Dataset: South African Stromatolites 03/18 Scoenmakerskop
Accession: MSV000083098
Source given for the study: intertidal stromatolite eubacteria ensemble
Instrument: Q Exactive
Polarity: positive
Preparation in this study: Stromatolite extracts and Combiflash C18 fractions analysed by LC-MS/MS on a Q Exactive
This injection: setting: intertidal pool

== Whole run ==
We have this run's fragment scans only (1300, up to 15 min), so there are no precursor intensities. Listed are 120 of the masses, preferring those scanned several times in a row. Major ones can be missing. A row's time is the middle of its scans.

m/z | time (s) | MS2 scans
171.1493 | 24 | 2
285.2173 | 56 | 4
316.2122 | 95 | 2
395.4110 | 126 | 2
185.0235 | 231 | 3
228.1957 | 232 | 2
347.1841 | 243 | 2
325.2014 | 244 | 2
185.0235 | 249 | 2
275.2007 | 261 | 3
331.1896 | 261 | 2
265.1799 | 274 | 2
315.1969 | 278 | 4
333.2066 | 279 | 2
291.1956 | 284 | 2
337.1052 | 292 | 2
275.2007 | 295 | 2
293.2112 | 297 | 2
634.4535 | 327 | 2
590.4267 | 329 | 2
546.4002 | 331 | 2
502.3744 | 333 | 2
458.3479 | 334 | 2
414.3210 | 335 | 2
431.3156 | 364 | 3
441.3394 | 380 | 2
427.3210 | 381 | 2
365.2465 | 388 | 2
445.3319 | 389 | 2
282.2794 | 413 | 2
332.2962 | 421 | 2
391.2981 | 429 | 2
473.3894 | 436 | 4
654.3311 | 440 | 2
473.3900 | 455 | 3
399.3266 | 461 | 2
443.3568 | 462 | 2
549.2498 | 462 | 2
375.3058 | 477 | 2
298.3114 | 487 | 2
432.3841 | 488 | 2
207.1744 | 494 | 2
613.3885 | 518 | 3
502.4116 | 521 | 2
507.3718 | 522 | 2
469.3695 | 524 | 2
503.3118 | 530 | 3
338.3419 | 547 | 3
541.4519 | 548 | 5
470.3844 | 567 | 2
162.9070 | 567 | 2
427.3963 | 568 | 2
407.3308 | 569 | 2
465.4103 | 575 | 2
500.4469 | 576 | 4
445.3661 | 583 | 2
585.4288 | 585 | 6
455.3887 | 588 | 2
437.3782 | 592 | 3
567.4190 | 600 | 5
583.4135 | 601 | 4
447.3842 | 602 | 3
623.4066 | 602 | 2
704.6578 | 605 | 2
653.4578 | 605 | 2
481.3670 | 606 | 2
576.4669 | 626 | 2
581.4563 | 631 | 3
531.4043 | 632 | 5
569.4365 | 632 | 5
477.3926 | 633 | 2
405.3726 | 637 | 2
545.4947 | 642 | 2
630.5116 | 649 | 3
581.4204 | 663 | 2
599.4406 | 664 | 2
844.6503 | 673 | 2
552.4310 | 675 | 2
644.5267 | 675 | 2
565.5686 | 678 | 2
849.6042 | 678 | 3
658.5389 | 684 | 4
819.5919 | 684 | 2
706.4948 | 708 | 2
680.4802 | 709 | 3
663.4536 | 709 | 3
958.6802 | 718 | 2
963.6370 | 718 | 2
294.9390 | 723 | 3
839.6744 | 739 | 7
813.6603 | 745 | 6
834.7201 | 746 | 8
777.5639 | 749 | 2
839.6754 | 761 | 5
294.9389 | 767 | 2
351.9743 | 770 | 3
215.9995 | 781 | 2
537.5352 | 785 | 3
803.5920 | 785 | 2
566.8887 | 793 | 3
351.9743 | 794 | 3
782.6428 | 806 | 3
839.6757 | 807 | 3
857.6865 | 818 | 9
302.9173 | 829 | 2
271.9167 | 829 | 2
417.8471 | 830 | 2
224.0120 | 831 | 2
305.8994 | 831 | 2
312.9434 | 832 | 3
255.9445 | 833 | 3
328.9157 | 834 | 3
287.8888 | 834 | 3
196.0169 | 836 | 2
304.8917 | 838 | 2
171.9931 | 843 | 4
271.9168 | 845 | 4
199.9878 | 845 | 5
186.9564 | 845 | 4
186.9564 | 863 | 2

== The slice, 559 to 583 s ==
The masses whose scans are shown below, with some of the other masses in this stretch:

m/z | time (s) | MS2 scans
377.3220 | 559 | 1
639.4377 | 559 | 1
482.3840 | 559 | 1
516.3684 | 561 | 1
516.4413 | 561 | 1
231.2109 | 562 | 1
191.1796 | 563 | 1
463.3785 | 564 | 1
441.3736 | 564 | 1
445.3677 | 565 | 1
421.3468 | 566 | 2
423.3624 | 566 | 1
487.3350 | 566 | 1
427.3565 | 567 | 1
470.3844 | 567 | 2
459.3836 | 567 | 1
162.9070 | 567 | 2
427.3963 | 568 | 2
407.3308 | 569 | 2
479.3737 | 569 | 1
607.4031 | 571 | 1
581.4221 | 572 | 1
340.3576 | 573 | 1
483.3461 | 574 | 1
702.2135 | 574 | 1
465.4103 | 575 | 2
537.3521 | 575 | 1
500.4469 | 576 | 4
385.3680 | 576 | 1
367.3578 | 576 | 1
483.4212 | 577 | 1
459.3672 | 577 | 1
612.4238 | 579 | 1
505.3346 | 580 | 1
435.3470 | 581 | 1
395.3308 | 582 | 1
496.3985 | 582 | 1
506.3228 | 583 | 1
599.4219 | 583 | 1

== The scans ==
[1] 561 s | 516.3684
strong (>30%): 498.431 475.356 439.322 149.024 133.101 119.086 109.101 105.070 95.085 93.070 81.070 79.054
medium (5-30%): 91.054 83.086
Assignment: By mass alone: 133.101 C10H13+, 119.086 C9H11+, 109.101 C8H13+, 105.070 C8H9+, 95.085 C7H11+, 93.070 C7H9+, 91.054 C7H7+, 83.086 C6H11+, 81.070 C6H9+, 79.054 C6H7+. No formula scored well. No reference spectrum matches.

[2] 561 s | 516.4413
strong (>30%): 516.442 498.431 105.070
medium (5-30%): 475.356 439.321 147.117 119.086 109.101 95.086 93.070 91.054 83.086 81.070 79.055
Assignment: Tentative composition C33H58NO3+. Estimated probability 0.80.
Peak assignments:
- 79.055 = C6H7+
- 81.070 = C6H9+
- 83.086 = C6H11+
- 91.054 = C7H7+
- 93.070 = C7H9+
- 95.086 = C7H11+
- 105.070 = C8H9+
- 109.101 = C8H13+
- 119.086 = C9H11+
- 147.117 = C11H15+
- 498.431 = C33H56NO2+ loss of H2O
- 516.442 = C33H58NO3+ precursor

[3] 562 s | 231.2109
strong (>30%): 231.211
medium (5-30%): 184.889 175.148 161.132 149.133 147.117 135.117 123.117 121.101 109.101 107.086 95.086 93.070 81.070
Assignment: Composition C17H27+; not identified further. Estimated probability 1.00.
Peak assignments:
- 81.070 = C6H9+ loss of C11H18
- 93.070 = C7H9+ loss of C10H18
- 95.086 = C7H11+ loss of C10H16
- 107.086 = C8H11+ loss of C9H16
- 109.101 = C8H13+ loss of C9H14
- 121.101 = C9H13+ loss of C8H14
- 123.117 = C9H15+ loss of C8H12
- 135.117 = C10H15+ loss of C7H12
- 147.117 = C11H15+ loss of C6H12
- 149.133 = C11H17+ loss of C6H10
- 161.132 = C12H17+ loss of C5H10
- 175.148 = C13H19+ loss of C4H8
- 231.211 = C17H27+ precursor

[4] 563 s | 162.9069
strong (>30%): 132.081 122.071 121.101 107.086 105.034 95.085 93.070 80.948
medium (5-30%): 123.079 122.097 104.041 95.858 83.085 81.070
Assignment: No formula scored well. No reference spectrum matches.

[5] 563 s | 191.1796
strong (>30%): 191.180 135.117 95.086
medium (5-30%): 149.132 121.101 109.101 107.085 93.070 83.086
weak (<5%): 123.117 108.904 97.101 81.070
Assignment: Composition C14H23+; not identified further. Estimated probability 1.00.
Peak assignments:
- 81.070 = C6H9+ loss of C8H14
- 83.086 = C6H11+ loss of C8H12
- 93.070 = C7H9+ loss of C7H14
- 95.086 = C7H11+ loss of C7H12
- 97.101 = C7H13+ loss of C7H10
- 107.085 = C8H11+ loss of C6H12
- 109.101 = C8H13+ loss of C6H10
- 121.101 = C9H13+ loss of C5H10
- 123.117 = C9H15+ loss of C5H8
- 135.117 = C10H15+ loss of C4H8
- 149.132 = C11H17+ loss of C3H6
- 191.180 = C14H23+ precursor

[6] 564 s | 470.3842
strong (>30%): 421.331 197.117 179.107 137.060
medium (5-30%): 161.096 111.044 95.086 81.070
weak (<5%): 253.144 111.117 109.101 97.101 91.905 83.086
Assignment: Precursor ion composition C27H52NO5+; no structure assigned.
Peak assignments:
- 81.070 = C6H9+
- 95.086 = C7H11+
- 111.044 = C6H7O2+
- 137.060 = C8H9O2+
- 161.096 = C11H13O+
- 179.107 = C11H15O2+
- 197.117 = C11H17O3+
- 253.144 = C14H21O4+
- 421.331 = C26H45O4+

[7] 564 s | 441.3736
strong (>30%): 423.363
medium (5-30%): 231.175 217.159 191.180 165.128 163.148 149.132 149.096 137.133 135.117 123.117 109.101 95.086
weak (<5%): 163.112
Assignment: Composition C30H49O2+; not identified further. Estimated probability 1.00.
Peak assignments:
- 95.086 = C7H11+
- 109.101 = C8H13+
- 123.117 = C9H15+
- 135.117 = C10H15+
- 137.133 = C10H17+
- 149.096 = C10H13O+
- 149.132 = C11H17+
- 163.112 = C11H15O+
- 163.148 = C12H19+
- 165.128 = C11H17O+
- 191.180 = C14H23+
- 217.159 = C15H21O+
- 231.175 = C16H23O+
- 423.363 = C30H47O+ loss of H2O

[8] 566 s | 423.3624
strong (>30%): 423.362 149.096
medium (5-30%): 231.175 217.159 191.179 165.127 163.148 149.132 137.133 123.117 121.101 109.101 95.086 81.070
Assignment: Composition C30H47O+; not identified further. Estimated probability 0.99. Likely class: Prenol lipids.
Peak assignments:
- 81.070 = C6H9+
- 95.086 = C7H11+
- 109.101 = C8H13+
- 121.101 = C9H13+
- 123.117 = C9H15+
- 137.133 = C10H17+
- 149.096 = C10H13O+
- 149.132 = C11H17+
- 163.148 = C12H19+
- 165.127 = C11H17O+
- 191.179 = C14H23+
- 217.159 = C15H21O+
- 231.175 = C16H23O+ loss of C14H24
- 423.362 = C30H47O+ precursor

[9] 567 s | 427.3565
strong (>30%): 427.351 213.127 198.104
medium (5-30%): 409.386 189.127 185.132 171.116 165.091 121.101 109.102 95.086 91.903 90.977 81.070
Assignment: Ranked ion formulas (unconfirmed): C29H47O2+, score 0.64. Under C29H47O2+: fragments: 213.127 C15H17O+, 189.127 C13H17O+, 185.132 C14H17+, 171.116 C13H15+, 165.091 C10H13O2+, 121.101 C9H13+, 109.102 C8H13+, 95.086 C7H11+, 81.070 C6H9+. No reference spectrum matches.

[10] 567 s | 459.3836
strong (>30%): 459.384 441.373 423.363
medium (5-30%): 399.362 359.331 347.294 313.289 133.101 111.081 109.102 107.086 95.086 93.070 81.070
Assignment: Composition C30H51O3+; not identified further. Estimated probability 1.00.
Peak assignments:
- 81.070 = C6H9+
- 93.070 = C7H9+
- 95.086 = C7H11+
- 107.086 = C8H11+
- 109.102 = C8H13+
- 111.081 = C7H11O+
- 133.101 = C10H13+
- 313.289 = C23H37+ loss of C7H14O3
- 347.294 = C23H39O2+ loss of C7H12O
- 359.331 = C25H43O+ loss of C5H8O2
- 399.362 = C28H47O+ loss of C2H4O2
- 423.363 = C30H47O+ loss of 2 H2O
- 441.373 = C30H49O2+ loss of H2O
- 459.384 = C30H51O3+ precursor

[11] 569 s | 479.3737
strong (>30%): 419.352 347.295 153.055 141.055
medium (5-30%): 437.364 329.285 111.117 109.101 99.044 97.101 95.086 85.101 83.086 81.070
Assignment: Ion C29H51O5+, likely [M+H]+ of C29H50O5; structure open. Estimated probability 0.70.
Peak assignments:
- 81.070 = C6H9+
- 83.086 = C6H11+
- 85.101 = C6H13+
- 95.086 = C7H11+
- 97.101 = C7H13+
- 99.044 = C5H7O2+
- 109.101 = C8H13+
- 111.117 = C8H15+
- 141.055 = C7H9O3+
- 153.055 = C8H9O3+
- 329.285 = C23H37O+ loss of C6H14O4
- 347.295 = C23H39O2+ loss of C6H12O3
- 419.352 = C27H47O3+ loss of C2H4O2
- 437.364 = C27H49O4+ loss of C2H2O

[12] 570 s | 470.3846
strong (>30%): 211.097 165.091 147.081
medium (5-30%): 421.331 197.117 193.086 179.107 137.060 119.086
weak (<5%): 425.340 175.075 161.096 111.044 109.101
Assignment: Tentative composition C27H52NO5+. Estimated probability 0.59.
Peak assignments:
- 119.086 = C9H11+
- 137.060 = C8H9O2+
- 147.081 = C10H11O+
- 165.091 = C10H13O2+
- 179.107 = C11H15O2+
- 193.086 = C11H13O3+
- 197.117 = C11H17O3+
- 211.097 = C11H15O4+
- 421.331 = C26H45O4+

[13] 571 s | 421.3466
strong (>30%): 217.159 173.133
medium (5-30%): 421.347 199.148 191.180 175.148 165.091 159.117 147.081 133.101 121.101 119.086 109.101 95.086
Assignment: Composition C30H45O+; not identified further. Estimated probability 0.98.
Peak assignments:
- 95.086 = C7H11+
- 109.101 = C8H13+
- 119.086 = C9H11+
- 121.101 = C9H13+
- 133.101 = C10H13+
- 147.081 = C10H11O+
- 159.117 = C12H15+
- 173.133 = C13H17+
- 175.148 = C13H19+
- 191.180 = C14H23+
- 199.148 = C15H19+
- 217.159 = C15H21O+
- 421.347 = C30H45O+ precursor

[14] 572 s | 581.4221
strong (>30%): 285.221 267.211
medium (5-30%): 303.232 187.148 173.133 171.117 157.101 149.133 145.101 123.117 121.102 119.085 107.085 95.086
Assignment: By mass alone: 173.133 C13H17+, 171.117 C13H15+, 157.101 C12H13+, 149.133 C11H17+, 145.101 C11H13+, 123.117 C9H15+, 121.102 C9H13+, 119.085 C9H11+, 107.085 C8H11+, 95.086 C7H11+. Ranked ion formulas (unconfirmed): C37H57O5+, score 0.47. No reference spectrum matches.

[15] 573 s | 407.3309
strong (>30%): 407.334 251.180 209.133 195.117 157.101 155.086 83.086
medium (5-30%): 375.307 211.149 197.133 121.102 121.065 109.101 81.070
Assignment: Composition C29H43O+; not identified further. Estimated probability 1.00.
Peak assignments:
- 81.070 = C6H9+
- 83.086 = C6H11+
- 109.101 = C8H13+
- 121.065 = C8H9O+
- 121.102 = C9H13+
- 155.086 = C12H11+
- 157.101 = C12H13+
- 195.117 = C15H15+
- 197.133 = C15H17+
- 209.133 = C16H17+ loss of C13H26O
- 211.149 = C16H19+ loss of C13H24O
- 251.180 = C19H23+ loss of C10H20O
- 375.307 = C28H39+ loss of CH4O
- 407.334 = C29H43O+ precursor
Structure candidates for C29H46O3 [M+H-2H2O]+, most likely first:
- COC1C=C2C(=CCC3(C)C2CCC3C(C)C=CC(C)C(C)C)C2(C)CCC(O)CC12O (0.23)
- COC1C2=C3CCC(C(C)C=CC(C)C(C)C)C3(C)CCC2C2(C)CCC(O)CC23OC13 (0.04)
- something else (0.73)

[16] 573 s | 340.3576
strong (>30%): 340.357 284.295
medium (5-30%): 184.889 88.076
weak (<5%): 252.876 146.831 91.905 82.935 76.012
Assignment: Composition C22H46NO+; not identified further. Estimated probability 0.98.
Peak assignments:
- 88.076 = C4H10NO+
- 284.295 = C18H38NO+ loss of C4H8
- 340.357 = C22H46NO+ precursor
Structure candidates for C22H45NO [M+H]+, most likely first:
- N-butyloctadecanamide, CCCCCCCCCCCCCCCCCC(=O)NCCCC (0.11)
- something else (0.89)

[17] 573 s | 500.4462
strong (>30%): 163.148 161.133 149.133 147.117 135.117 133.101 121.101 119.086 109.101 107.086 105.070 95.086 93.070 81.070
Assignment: Ion C33H58NO2+, likely [M+NH4]+ of C33H54O2; structure open. Estimated probability 0.94. Likely class: Prenol lipids.
Peak assignments:
- 81.070 = C6H9+
- 93.070 = C7H9+
- 95.086 = C7H11+
- 105.070 = C8H9+
- 107.086 = C8H11+
- 109.101 = C8H13+
- 119.086 = C9H11+
- 121.101 = C9H13+
- 133.101 = C10H13+
- 135.117 = C10H15+
- 147.117 = C11H15+
- 149.133 = C11H17+
- 161.133 = C12H17+
- 163.148 = C12H19+

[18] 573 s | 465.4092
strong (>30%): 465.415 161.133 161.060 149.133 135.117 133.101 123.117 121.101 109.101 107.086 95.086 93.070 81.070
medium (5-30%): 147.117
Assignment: Elutes with scan 17, and the two masses fit one molecule, C33H54O2, as [M+NH4]+ there and [M+H-H2O]+ here. Going by this scan only: Ranked ion formulas (unconfirmed): C33H53O+, score 0.89. Under C33H53O+: assigned ions: 161.133 C12H17+, 149.133 C11H17+, 147.117 C11H15+, 135.117 C10H15+, 133.101 C10H13+, 123.117 C9H15+, 121.101 C9H13+, 109.101 C8H13+, 107.086 C8H11+, 95.086 C7H11+, 93.070 C7H9+, 81.070 C6H9+. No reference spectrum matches.

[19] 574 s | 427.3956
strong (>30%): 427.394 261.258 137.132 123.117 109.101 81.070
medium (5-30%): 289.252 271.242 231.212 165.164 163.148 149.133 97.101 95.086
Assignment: Ion C30H51O+, likely [M+H]+ of C30H50O; structure open. Estimated probability 0.88.
Peak assignments:
- 81.070 = C6H9+
- 95.086 = C7H11+
- 97.101 = C7H13+
- 109.101 = C8H13+
- 123.117 = C9H15+
- 137.132 = C10H17+
- 149.133 = C11H17+
- 163.148 = C12H19+
- 165.164 = C12H21+
- 231.212 = C17H27+ loss of C13H24O
- 261.258 = C19H33+ loss of C11H18O
- 271.242 = C20H31+ loss of C10H20O
- 289.252 = C20H33O+ loss of C10H18
- 427.394 = C30H51O+ precursor
Structure candidates for C30H50O [M+H]+, most likely first:
- Friedelin, CC1C(=O)CCC2C1(C)CCC1C2(C)CCC2(C)C3CC(C)(C)CCC3(C)CCC12C (0.48)
- Germanicol, CC1(C)C=C2C3CCC4C5(C)CCC(O)C(C)(C)C5CCC4(C)C3(C)CCC2(C)CC1 (0.08)
- CC1C(=O)CCC2C1(C)CCC1(C)C3(C)CCC4(C)CCC(C)(C)CC4C3CCC21C (0.05)
- CC1CC(C)(C)CC2C1CCC1(C)C3CCC4(C)C(C)C(=O)CCC4C3(C)CCC21C (0.03)
- something else (0.36)

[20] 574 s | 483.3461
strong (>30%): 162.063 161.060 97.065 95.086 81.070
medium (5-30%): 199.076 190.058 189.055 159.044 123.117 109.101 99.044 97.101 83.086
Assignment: Tentative composition C31H47O4+. A better scan would help confirm this. Estimated probability 0.86.
Peak assignments:
- 81.070 = C6H9+
- 83.086 = C6H11+
- 95.086 = C7H11+
- 97.065 = C6H9O+
- 97.101 = C7H13+
- 99.044 = C5H7O2+
- 109.101 = C8H13+
- 123.117 = C9H15+
- 159.044 = C10H7O2+
- 161.060 = C10H9O2+
- 189.055 = C11H9O3+
- 199.076 = C13H11O2+

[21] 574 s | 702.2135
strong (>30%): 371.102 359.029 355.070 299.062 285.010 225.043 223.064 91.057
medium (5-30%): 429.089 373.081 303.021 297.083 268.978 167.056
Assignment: Reads as siloxane background ion. Estimated probability 0.95.

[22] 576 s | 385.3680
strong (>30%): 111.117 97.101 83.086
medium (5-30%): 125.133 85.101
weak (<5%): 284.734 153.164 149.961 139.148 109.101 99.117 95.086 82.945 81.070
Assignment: Ion C24H49O3+, likely [M+H]+ of C24H48O3; structure open. Estimated probability 0.90.
Peak assignments:
- 83.086 = C6H11+
- 85.101 = C6H13+
- 97.101 = C7H13+
- 111.117 = C8H15+
- 125.133 = C9H17+
- 139.148 = C10H19+

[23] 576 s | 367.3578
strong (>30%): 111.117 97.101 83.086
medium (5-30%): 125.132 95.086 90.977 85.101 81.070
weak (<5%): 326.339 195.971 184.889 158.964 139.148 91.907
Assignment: Comes out with scan 22, and together they fit one molecule, C24H48O3, as [M+H]+ there and [M+H-H2O]+ here. That would make the ion C24H47O2+.
Peak assignments:
- 81.070 = C6H9+
- 83.086 = C6H11+
- 85.101 = C6H13+
- 95.086 = C7H11+
- 97.101 = C7H13+
- 111.117 = C8H15+
- 125.132 = C9H17+
Structure candidates for C24H46O2 [M+H]+, most likely first:
- CCCCCCCCCCCCC=CCCCCCCCCOC(C)=O (in silico) (0.10)
- something else (0.90)

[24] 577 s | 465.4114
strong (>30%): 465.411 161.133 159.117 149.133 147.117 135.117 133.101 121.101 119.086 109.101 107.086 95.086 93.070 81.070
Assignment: Comes out with scan 17, and the two masses fit one molecule, C33H54O2, as [M+NH4]+ there and [M+H-H2O]+ here. That would make the ion C33H53O+.
Peak assignments:
- 81.070 = C6H9+
- 93.070 = C7H9+
- 95.086 = C7H11+
- 107.086 = C8H11+
- 109.101 = C8H13+
- 119.086 = C9H11+
- 121.101 = C9H13+
- 133.101 = C10H13+
- 135.117 = C10H15+
- 147.117 = C11H15+
- 149.133 = C11H17+
- 159.117 = C12H15+
- 161.133 = C12H17+
- 465.411 = C33H53O+ precursor

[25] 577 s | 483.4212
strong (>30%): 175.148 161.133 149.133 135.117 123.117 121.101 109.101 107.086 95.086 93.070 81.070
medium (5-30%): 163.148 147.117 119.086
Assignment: Elutes with scan 17, and the two masses fit one molecule, C33H54O2, as [M+NH4]+ there and [M+H]+ here. So this ion is probably C33H55O2+.
Peak assignments:
- 81.070 = C6H9+
- 93.070 = C7H9+
- 95.086 = C7H11+
- 107.086 = C8H11+
- 109.101 = C8H13+
- 119.086 = C9H11+
- 121.101 = C9H13+
- 123.117 = C9H15+
- 135.117 = C10H15+
- 147.117 = C11H15+
- 149.133 = C11H17+
- 161.133 = C12H17+
- 163.148 = C12H19+
- 175.148 = C13H19+

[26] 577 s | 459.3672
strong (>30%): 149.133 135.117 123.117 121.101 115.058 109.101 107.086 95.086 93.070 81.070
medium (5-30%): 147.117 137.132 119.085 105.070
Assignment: The ion is best explained as C30H51OS+.
Peak assignments:
- 81.070 = C6H9+
- 93.070 = C7H9+
- 95.086 = C7H11+
- 105.070 = C8H9+
- 107.086 = C8H11+
- 109.101 = C8H13+
- 115.058 = C6H11S+
- 119.085 = C9H11+
- 121.101 = C9H13+
- 123.117 = C9H15+
- 135.117 = C10H15+
- 137.132 = C10H17+
- 147.117 = C11H15+
- 149.133 = C11H17+

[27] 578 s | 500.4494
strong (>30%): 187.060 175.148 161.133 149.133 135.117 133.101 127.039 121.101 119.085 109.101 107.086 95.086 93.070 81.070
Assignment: Ion C33H58NO2+, likely [M+NH4]+ of C33H54O2; structure open. Estimated probability 0.92. Likely class: Prenol lipids.
Peak assignments:
- 81.070 = C6H9+
- 93.070 = C7H9+
- 95.086 = C7H11+
- 107.086 = C8H11+
- 109.101 = C8H13+
- 119.085 = C9H11+
- 121.101 = C9H13+
- 133.101 = C10H13+
- 135.117 = C10H15+
- 149.133 = C11H17+
- 161.133 = C12H17+
- 175.148 = C13H19+

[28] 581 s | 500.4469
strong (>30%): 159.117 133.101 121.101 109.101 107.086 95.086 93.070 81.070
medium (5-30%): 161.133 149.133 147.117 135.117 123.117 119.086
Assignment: Ion C33H58NO2+, likely [M+NH4]+ of C33H54O2; structure open. Estimated probability 0.94. Likely class: Prenol lipids.
Peak assignments:
- 81.070 = C6H9+
- 93.070 = C7H9+
- 95.086 = C7H11+
- 107.086 = C8H11+
- 109.101 = C8H13+
- 119.086 = C9H11+
- 121.101 = C9H13+
- 123.117 = C9H15+
- 133.101 = C10H13+
- 135.117 = C10H15+
- 147.117 = C11H15+
- 149.133 = C11H17+
- 159.117 = C12H15+
- 161.133 = C12H17+

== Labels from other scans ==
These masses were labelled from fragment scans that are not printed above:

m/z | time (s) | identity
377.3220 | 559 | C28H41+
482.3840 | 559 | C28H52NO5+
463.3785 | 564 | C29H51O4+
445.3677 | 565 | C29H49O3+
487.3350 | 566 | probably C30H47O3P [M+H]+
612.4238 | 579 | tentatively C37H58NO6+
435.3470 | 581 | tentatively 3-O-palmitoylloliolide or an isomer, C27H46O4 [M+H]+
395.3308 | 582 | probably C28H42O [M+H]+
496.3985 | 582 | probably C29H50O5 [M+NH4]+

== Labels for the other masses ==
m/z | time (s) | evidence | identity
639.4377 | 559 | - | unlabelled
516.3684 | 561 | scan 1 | unlabelled
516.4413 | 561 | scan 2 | tentatively C33H58NO3+
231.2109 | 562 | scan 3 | C17H27+
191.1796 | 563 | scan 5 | C14H23+
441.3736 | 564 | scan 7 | C30H49O2+
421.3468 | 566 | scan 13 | C30H45O+
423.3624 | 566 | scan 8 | C30H47O+
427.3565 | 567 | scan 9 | unlabelled
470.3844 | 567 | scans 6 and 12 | C27H52NO5+
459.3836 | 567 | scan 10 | C30H51O3+
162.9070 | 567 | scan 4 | unlabelled
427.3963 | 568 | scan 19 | probably C30H50O [M+H]+
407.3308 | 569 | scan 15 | C29H43O+
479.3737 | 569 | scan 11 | probably C29H50O5 [M+H]+
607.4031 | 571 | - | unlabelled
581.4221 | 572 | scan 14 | unlabelled
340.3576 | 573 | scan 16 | C22H46NO+
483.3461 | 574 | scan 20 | tentatively C31H47O4+
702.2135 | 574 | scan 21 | probably a siloxane background ion
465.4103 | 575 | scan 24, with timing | probably [M+H-H2O]+ of the molecule that gives 500.4469 (C33H54O2)
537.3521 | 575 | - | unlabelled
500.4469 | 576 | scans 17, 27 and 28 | probably C33H54O2 [M+NH4]+
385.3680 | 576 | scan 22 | probably C24H48O3 [M+H]+
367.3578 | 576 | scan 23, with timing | probably [M+H-H2O]+ of the molecule that gives 385.3680 (C24H48O3)
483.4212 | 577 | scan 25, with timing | probably [M+H]+ of the molecule that gives 500.4469 (C33H54O2)
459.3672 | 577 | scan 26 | C30H51OS+
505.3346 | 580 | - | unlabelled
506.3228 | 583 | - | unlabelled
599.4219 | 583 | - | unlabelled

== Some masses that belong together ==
- At 576 s, 3 masses probably come from one molecule, C33H54O2: 500.4469 [M+NH4]+, 483.4212 [M+H]+ and 465.4103 [M+H-H2O]+.
- At 576 s, 2 masses probably come from one molecule, C24H48O3: 385.3680 [M+H]+ and 367.3578 [M+H-H2O]+.